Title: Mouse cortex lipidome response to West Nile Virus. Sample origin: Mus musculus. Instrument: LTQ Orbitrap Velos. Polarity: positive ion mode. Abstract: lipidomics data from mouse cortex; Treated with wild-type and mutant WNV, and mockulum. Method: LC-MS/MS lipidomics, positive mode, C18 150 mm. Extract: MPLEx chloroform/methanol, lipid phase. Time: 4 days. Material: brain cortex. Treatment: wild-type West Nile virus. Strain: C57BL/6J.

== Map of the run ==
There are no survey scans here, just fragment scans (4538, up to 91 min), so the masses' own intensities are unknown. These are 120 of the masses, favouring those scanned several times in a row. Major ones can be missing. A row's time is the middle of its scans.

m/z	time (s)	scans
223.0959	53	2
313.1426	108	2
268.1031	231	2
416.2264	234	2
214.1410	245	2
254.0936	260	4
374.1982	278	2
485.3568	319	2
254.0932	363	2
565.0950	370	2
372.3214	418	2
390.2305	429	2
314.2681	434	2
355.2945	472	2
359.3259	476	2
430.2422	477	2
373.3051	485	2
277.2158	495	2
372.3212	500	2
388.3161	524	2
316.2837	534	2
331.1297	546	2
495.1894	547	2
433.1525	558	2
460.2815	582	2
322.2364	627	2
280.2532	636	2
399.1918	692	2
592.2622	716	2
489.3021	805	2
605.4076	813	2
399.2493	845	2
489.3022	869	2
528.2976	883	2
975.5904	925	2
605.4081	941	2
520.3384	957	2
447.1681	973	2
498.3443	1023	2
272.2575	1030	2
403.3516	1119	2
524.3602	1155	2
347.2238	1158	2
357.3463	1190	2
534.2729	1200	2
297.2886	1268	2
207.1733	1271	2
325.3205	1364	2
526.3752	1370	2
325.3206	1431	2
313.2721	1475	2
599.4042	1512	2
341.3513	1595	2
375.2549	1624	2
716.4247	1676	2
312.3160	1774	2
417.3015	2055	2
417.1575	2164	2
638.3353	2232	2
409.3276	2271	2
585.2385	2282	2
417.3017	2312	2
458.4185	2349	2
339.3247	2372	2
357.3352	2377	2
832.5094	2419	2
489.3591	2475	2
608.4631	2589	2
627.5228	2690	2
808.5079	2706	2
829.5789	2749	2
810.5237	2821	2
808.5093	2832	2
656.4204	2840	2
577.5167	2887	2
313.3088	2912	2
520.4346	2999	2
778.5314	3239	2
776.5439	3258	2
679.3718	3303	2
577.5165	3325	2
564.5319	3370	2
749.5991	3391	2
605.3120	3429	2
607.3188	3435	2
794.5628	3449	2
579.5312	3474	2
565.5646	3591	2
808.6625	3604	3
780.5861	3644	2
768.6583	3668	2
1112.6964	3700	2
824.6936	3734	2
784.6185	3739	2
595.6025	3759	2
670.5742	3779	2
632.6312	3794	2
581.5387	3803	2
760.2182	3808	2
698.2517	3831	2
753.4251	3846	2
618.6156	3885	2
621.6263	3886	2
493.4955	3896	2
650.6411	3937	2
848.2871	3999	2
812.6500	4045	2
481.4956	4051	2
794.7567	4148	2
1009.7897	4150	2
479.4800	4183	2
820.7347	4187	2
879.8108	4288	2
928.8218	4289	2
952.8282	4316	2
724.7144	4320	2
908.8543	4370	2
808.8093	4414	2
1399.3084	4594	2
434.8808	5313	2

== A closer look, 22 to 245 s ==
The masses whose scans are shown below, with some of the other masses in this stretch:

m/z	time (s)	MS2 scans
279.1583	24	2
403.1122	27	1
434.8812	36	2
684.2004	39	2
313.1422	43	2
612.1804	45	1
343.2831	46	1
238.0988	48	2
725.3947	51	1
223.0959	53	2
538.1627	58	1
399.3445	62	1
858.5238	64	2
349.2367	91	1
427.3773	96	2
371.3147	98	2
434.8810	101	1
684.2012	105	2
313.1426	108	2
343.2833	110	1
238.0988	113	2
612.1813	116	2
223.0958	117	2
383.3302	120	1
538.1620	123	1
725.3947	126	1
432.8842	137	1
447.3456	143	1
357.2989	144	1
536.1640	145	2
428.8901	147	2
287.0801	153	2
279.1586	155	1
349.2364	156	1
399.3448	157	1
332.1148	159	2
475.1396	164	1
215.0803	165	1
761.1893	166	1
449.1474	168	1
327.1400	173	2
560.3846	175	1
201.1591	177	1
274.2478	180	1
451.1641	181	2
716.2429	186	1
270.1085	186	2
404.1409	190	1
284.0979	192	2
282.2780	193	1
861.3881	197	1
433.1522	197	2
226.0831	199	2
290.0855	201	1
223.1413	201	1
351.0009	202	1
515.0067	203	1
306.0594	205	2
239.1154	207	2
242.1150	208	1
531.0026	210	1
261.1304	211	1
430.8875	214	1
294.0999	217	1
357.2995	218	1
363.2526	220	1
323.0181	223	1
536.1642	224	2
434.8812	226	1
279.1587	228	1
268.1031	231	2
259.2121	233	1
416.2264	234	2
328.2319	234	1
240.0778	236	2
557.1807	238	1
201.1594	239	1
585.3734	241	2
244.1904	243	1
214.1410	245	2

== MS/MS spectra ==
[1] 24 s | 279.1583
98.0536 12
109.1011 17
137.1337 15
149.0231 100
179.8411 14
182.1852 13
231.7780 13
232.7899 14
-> C16H23O4+; most likely C16H22O4 as [M+H]+. No structure assigned. (p = 0.96). Class: Benzene and substituted derivatives.
Possible structures for C16H22O4 [M+H]+ (probability):
  Dibutyl phthalate, CCCCOC(=O)c1ccccc1C(=O)OCCCC, p=0.30
  none of these, p=0.70
Annotated peaks:
  109.1011 = C8H13+
  149.0231 = C8H5O3+

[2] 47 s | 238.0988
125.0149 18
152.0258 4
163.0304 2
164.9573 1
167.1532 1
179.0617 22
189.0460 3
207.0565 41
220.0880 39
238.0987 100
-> Ketamine, CNC1(c2ccccc2Cl)CCCCC1=O or a close isomer (C13H16ClNO, [M+H]+). (p = 0.95). Class: Benzene and substituted derivatives.
Possible structures for C13H16ClNO [M+H]+ (probability):
  Ketamine, CNC1(c2ccccc2Cl)CCCCC1=O, p=0.46
  none of these, p=0.54
Annotated peaks:
  125.0149 = C7H6Cl+
  152.0258 = C8H7ClN+
  163.0304 = C10H8Cl+
  179.0617 = C11H12Cl+
  189.0460 = C12H10Cl+
  207.0565 = C12H12ClO+
  220.0880 = C13H15ClN+
  238.0987 = precursor

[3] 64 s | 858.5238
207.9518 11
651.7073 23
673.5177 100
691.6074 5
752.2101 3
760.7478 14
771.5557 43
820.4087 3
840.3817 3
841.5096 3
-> Lipid: PS 42:9 (C48H76NO10P, [M+H]+). Sum composition; the individual chains are not resolved.

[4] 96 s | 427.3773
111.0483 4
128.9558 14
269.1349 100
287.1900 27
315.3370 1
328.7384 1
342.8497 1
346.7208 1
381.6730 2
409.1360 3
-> Composition C26H51O4+; not identified further. This scan alone may not settle the call. Much of the strong signal is not assigned to this ion.

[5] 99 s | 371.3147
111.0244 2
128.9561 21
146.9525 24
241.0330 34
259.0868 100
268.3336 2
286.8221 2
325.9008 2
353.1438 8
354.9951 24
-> Composition C22H43O4+; not identified further. This scan alone may not settle the call. Much of the strong signal is not assigned to this ion.

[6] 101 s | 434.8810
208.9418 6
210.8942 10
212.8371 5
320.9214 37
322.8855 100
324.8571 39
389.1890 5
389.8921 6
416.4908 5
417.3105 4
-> Likely inorganic or metal-containing ion. (p = 0.80)

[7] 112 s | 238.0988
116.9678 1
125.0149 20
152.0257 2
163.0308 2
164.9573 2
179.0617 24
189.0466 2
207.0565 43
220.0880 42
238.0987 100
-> [M+H]+ of Ketamine (C13H16ClNO); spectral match. C1CCC(=O)C(NC)(c2ccccc2Cl)C1. Belongs to Benzene and substituted derivatives.
Annotated peaks:
  125.0149 = C7H6Cl+ chlorobenzyl
  152.0257 = C8H7ClN+
  163.0308 = C10H8Cl+
  179.0617 = C11H12Cl+
  189.0466 = C12H10Cl+
  207.0565 = C12H12ClO+
  220.0880 = C13H15ClN+
  238.0987 = precursor

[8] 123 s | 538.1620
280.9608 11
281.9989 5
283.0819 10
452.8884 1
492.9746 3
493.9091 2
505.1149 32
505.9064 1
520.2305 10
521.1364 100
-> Level 4: C18H33BrN7O7+.
Annotated peaks:
  281.9989 = C9H9BrN5O+
  505.1149 = C18H28BrN5O7+•
  521.1364 = C18H30BrN6O7+

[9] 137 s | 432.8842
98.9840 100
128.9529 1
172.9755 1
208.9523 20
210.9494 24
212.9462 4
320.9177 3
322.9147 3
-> Likely inorganic or metal-containing ion. (p = 0.80)

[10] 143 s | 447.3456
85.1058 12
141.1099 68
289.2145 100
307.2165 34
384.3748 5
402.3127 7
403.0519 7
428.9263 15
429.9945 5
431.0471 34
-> Best ion formula, uncertain: C28H47O4+. Much of the strong signal is not assigned to this ion.

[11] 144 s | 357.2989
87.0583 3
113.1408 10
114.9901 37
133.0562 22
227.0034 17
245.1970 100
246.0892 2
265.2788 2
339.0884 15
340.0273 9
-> Composition C21H41O4+; not identified further. This scan alone may not settle the call. Much of the strong signal is not assigned to this ion.

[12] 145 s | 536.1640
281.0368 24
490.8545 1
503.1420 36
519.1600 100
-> Likely siloxane background ion. This scan alone may not settle the call. (p = 0.93)

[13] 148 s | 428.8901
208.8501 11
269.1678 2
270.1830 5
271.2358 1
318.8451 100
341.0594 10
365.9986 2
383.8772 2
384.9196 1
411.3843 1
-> Composition C9H16Cl6O4P+; not identified further. This scan alone may not settle the call. Much of the strong signal is not assigned to this ion.

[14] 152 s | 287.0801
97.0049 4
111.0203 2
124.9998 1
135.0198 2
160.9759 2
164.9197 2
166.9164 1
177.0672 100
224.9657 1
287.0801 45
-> Best ion formula, uncertain: C9H21O6P2+. (p = 0.67).
Possible structures for C9H20O6P2 [M+H]+ (probability):
  CCC1(COP(C)(=O)OC)COP(C)(=O)OC1, p=0.29
  none of these, p=0.71
Annotated peaks:
  177.0672 = C7H14O3P+
  287.0801 = precursor

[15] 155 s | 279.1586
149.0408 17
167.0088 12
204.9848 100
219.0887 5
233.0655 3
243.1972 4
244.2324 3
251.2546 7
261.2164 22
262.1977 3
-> Best ion formula, uncertain: C16H23O4+. This scan alone may not settle the call. Much of the strong signal is not assigned to this ion.

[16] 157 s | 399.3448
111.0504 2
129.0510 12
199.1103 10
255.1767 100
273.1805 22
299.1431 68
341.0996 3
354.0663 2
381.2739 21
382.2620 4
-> Composition C24H47O4+; not identified further. This scan alone may not settle the call. Much of the strong signal is not assigned to this ion.

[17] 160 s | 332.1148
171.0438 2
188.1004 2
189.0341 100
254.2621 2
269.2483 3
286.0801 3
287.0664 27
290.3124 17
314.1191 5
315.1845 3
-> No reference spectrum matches. Ranked ion formulas (unconfirmed): C17H19ClN3O2+ 0.12.

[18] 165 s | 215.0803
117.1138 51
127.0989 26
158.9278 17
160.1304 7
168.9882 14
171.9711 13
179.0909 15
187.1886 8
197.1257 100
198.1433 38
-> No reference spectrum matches. No formula scored well. Small ions: 117.1138 C4H13N4+.

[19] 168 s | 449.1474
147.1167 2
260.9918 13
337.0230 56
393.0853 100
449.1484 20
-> Best ion formula, uncertain: C19H31O8P2+. This scan alone may not settle the call. (p = 0.71).
Possible structures for C19H30O8P2 [M+H]+ (probability):
  CC(C)(C)c1ccc(OP2(=O)OCC3(COP(=O)(O)OC3)CO2)c(C(C)(C)C)c1, p=0.32
  none of these, p=0.68
Annotated peaks:
  260.9918 = C5H11O8P2+
  337.0230 = C11H15O8P2+
  393.0853 = C15H23O8P2+
  449.1484 = precursor

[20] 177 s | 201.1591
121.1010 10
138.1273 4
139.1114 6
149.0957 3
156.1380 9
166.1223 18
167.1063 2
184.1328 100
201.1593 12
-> Tentatively decanediamide, NC(=O)CCCCCCCCC(N)=O or a related isomer (C10H20N2O2, [M+H]+). (p = 0.50).
Possible structures for C10H20N2O2 [M+H]+ (probability):
  decanediamide, NC(=O)CCCCCCCCC(N)=O, p=0.38
  2-methylnonanediamide, CC(CCCCCCC(N)=O)C(N)=O, p=0.03
  none of these, p=0.59
Annotated peaks:
  121.1010 = C9H13+
  139.1114 = C9H15O+
  156.1380 = C9H18NO+
  166.1223 = C10H16NO+
  184.1328 = C10H18NO2+
  201.1593 = precursor

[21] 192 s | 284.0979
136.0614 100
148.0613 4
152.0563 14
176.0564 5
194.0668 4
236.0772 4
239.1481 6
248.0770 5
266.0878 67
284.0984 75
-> C10H14N5O5+; most likely C10H13N5O5 as [M+H]+. No structure assigned. (p = 0.96).
Annotated peaks:
  136.0614 = C5H6N5+
  152.0563 = C5H6N5O+
  176.0564 = C7H6N5O+
  194.0668 = C7H8N5O2+
  248.0770 = C10H10N5O3+
  266.0878 = C10H12N5O4+
  284.0984 = precursor

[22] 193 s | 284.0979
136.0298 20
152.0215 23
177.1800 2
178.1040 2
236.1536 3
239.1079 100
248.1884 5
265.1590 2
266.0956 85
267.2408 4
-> Composition C10H14N5O5+; not identified further. This scan alone may not settle the call. Much of the strong signal is not assigned to this ion.

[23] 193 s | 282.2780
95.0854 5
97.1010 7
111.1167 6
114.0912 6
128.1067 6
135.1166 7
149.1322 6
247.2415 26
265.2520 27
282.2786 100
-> A weak lead: FA 18:1 amide, C18H35NO, [M+H]+. (p = 0.61).
Annotated peaks:
  95.0854 = C7H11+
  97.1010 = C7H13+
  111.1167 = C8H15+
  114.0912 = C6H12NO+
  128.1067 = C7H14NO+
  135.1166 = C10H15+
  149.1322 = C11H17+
  247.2415 = C18H31+
  265.2520 = C18H33O+
  282.2786 = precursor

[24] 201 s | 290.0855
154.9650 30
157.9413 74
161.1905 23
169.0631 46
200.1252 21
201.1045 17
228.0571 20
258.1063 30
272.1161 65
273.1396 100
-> Likely inorganic or metal-containing ion. This scan alone may not settle the call. (p = 0.78)

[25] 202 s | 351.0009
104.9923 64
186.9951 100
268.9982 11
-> Probably not a sample metabolite as such: salt cluster ion, C8H12O8Na5+. (p = 0.97)

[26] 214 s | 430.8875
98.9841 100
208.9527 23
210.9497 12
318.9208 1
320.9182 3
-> Likely inorganic or metal-containing ion. (p = 0.80)

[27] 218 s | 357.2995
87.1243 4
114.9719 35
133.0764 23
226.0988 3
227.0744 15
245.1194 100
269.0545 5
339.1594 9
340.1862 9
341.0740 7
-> Best ion formula, uncertain: C21H41O4+. This scan alone may not settle the call. Much of the strong signal is not assigned to this ion.

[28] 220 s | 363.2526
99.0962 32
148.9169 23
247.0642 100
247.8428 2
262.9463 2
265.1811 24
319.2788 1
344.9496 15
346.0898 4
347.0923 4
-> Composition C22H35O4+; not identified further. This scan alone may not settle the call. Much of the strong signal is not assigned to this ion.

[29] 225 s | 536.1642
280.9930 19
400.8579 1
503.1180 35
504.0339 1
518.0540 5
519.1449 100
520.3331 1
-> Likely siloxane background ion. This scan alone may not settle the call. (p = 0.93)

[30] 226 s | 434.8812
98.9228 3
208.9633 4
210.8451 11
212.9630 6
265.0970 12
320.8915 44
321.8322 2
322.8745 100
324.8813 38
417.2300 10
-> Likely inorganic or metal-containing ion. This scan alone may not settle the call. (p = 0.78)

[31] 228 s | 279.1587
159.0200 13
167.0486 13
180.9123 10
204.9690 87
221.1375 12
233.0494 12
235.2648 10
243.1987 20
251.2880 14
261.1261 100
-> Best ion formula, uncertain: C16H23O4+. This scan alone may not settle the call. Much of the strong signal is not assigned to this ion.

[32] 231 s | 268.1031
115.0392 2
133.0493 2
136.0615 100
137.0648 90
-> Likely Adenosine, Nc1ncnc2c1ncn2C1OC(CO)C(O)C1O (C10H13N5O4, [M+H]+). (p = 0.79).
Possible structures for C10H13N5O4 [M+H]+ (probability):
  Adenosine, Nc1ncnc2c1ncn2C1OC(CO)C(O)C1O, p=0.79
  none of these, p=0.21
Annotated peaks:
  136.0615 = C5H6N5+ protonated adenine

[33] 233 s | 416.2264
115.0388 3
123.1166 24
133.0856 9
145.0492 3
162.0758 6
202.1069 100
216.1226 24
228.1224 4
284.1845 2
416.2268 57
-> Composition C20H34NO8+; not identified further. (p = 0.95).
Annotated peaks:
  123.1166 = C9H15+
  133.0856 = C6H13O3+
  162.0758 = C6H12NO4+
  202.1069 = C9H16NO4+
  216.1226 = C10H18NO4+
  228.1224 = C11H18NO4+
  416.2268 = precursor

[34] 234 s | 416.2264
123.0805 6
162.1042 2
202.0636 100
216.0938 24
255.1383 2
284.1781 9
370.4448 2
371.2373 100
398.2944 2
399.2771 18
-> Composition C20H34NO8+; not identified further. This scan alone may not settle the call.

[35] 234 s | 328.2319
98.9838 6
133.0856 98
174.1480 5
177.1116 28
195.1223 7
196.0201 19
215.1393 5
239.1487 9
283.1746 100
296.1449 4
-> C14H34NO7+; most likely C14H30O7 as [M+NH4]+. No structure assigned. (p = 0.80).
Possible structures for C14H30O7 [M+NH4]+ (probability):
  CCOCCOCCOCCOCCOCCOCCO, p=0.32
  none of these, p=0.68
Annotated peaks:
  133.0856 = C6H13O3+
  174.1480 = C9H20NO2+
  177.1116 = C8H17O4+
  195.1223 = C8H19O5+
  239.1487 = C10H23O6+
  283.1746 = C12H27O7+

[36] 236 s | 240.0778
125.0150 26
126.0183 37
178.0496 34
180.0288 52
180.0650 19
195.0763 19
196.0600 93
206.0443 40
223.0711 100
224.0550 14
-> Composition C12H15ClNO2+; not identified further. This scan alone may not settle the call. Much of the strong signal is not assigned to this ion.

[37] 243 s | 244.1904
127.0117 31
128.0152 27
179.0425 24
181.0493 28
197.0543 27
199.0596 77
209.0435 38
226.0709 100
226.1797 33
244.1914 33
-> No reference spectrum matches. No formula scored well. Neutral losses: H2O to 226.1797.

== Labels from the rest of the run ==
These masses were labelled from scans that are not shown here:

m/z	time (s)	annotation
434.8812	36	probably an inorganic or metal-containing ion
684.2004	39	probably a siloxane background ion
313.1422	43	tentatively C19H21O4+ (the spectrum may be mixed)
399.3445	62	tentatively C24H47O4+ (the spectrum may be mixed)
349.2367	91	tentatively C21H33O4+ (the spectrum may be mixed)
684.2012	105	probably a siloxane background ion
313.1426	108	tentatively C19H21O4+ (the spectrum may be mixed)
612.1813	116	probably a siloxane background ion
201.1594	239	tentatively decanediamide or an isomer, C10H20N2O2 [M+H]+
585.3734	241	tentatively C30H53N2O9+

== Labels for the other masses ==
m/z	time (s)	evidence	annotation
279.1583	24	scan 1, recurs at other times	probably C16H22O4 [M+H]+ (perhaps background, or a peak's tail)
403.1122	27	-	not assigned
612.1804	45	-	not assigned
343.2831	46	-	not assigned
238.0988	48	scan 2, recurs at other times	Ketamine or an isomer, C13H16ClNO [M+H]+ (perhaps background, or a peak's tail)
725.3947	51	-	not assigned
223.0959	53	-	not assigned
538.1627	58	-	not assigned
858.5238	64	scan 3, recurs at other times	PS 42:9, C48H76NO10P [M+H]+ (perhaps background, or a peak's tail)
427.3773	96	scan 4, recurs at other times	probably C26H51O4+ (the spectrum may be mixed) (perhaps background, or a peak's tail)
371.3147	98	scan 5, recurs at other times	probably C22H43O4+ (the spectrum may be mixed) (perhaps background, or a peak's tail)
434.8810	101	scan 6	probably an inorganic or metal-containing ion
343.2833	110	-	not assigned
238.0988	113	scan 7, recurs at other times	putatively Ketamine, C13H16ClNO [M+H]+ (perhaps background, or a peak's tail)
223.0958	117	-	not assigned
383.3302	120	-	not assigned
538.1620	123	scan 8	C18H33BrN7O7+
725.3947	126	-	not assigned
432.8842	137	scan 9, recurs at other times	probably an inorganic or metal-containing ion (perhaps background, or a peak's tail)
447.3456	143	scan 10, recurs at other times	tentatively C28H47O4+ (the spectrum may be mixed) (perhaps background, or a peak's tail)
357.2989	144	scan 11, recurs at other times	probably C21H41O4+ (the spectrum may be mixed) (perhaps background, or a peak's tail)
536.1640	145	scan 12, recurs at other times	probably a siloxane background ion (perhaps background, or a peak's tail)
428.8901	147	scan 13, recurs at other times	probably C9H16Cl6O4P+ (the spectrum may be mixed) (perhaps background, or a peak's tail)
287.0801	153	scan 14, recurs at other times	tentatively C9H21O6P2+ (perhaps background, or a peak's tail)
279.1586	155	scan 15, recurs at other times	tentatively C16H23O4+ (the spectrum may be mixed) (perhaps background, or a peak's tail)
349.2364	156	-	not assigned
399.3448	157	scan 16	probably C24H47O4+ (the spectrum may be mixed)
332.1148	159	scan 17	not assigned
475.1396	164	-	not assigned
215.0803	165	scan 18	not assigned
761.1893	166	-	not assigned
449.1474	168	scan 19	tentatively C19H31O8P2+
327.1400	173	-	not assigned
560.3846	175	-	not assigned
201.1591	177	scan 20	tentatively decanediamide or an isomer, C10H20N2O2 [M+H]+
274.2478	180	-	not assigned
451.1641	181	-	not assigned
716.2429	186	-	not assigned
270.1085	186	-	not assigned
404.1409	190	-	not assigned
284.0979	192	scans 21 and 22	probably C10H13N5O5 [M+H]+
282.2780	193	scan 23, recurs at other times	tentatively FA 18:1 amide, C18H35NO [M+H]+, usually a lab contaminant (perhaps background, or a peak's tail)
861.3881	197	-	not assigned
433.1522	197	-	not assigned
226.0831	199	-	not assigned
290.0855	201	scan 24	probably an inorganic or metal-containing ion
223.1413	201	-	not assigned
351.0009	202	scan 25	probably a salt cluster ion
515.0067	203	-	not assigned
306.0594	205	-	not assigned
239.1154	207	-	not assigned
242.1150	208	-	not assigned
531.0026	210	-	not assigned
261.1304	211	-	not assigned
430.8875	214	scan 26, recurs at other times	probably an inorganic or metal-containing ion (perhaps background, or a peak's tail)
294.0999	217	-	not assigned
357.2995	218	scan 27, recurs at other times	tentatively C21H41O4+ (the spectrum may be mixed) (perhaps background, or a peak's tail)
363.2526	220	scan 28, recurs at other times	probably C22H35O4+ (the spectrum may be mixed) (perhaps background, or a peak's tail)
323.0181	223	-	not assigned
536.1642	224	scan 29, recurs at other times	probably a siloxane background ion (perhaps background, or a peak's tail)
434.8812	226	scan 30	probably an inorganic or metal-containing ion
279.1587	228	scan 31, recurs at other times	tentatively C16H23O4+ (the spectrum may be mixed) (perhaps background, or a peak's tail)
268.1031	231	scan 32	likely Adenosine, C10H13N5O4 [M+H]+
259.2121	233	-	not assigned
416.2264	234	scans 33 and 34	C20H34NO8+
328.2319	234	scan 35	probably C14H30O7 [M+NH4]+
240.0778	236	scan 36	probably C12H15ClNO2+ (the spectrum may be mixed)
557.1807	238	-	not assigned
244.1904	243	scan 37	not assigned
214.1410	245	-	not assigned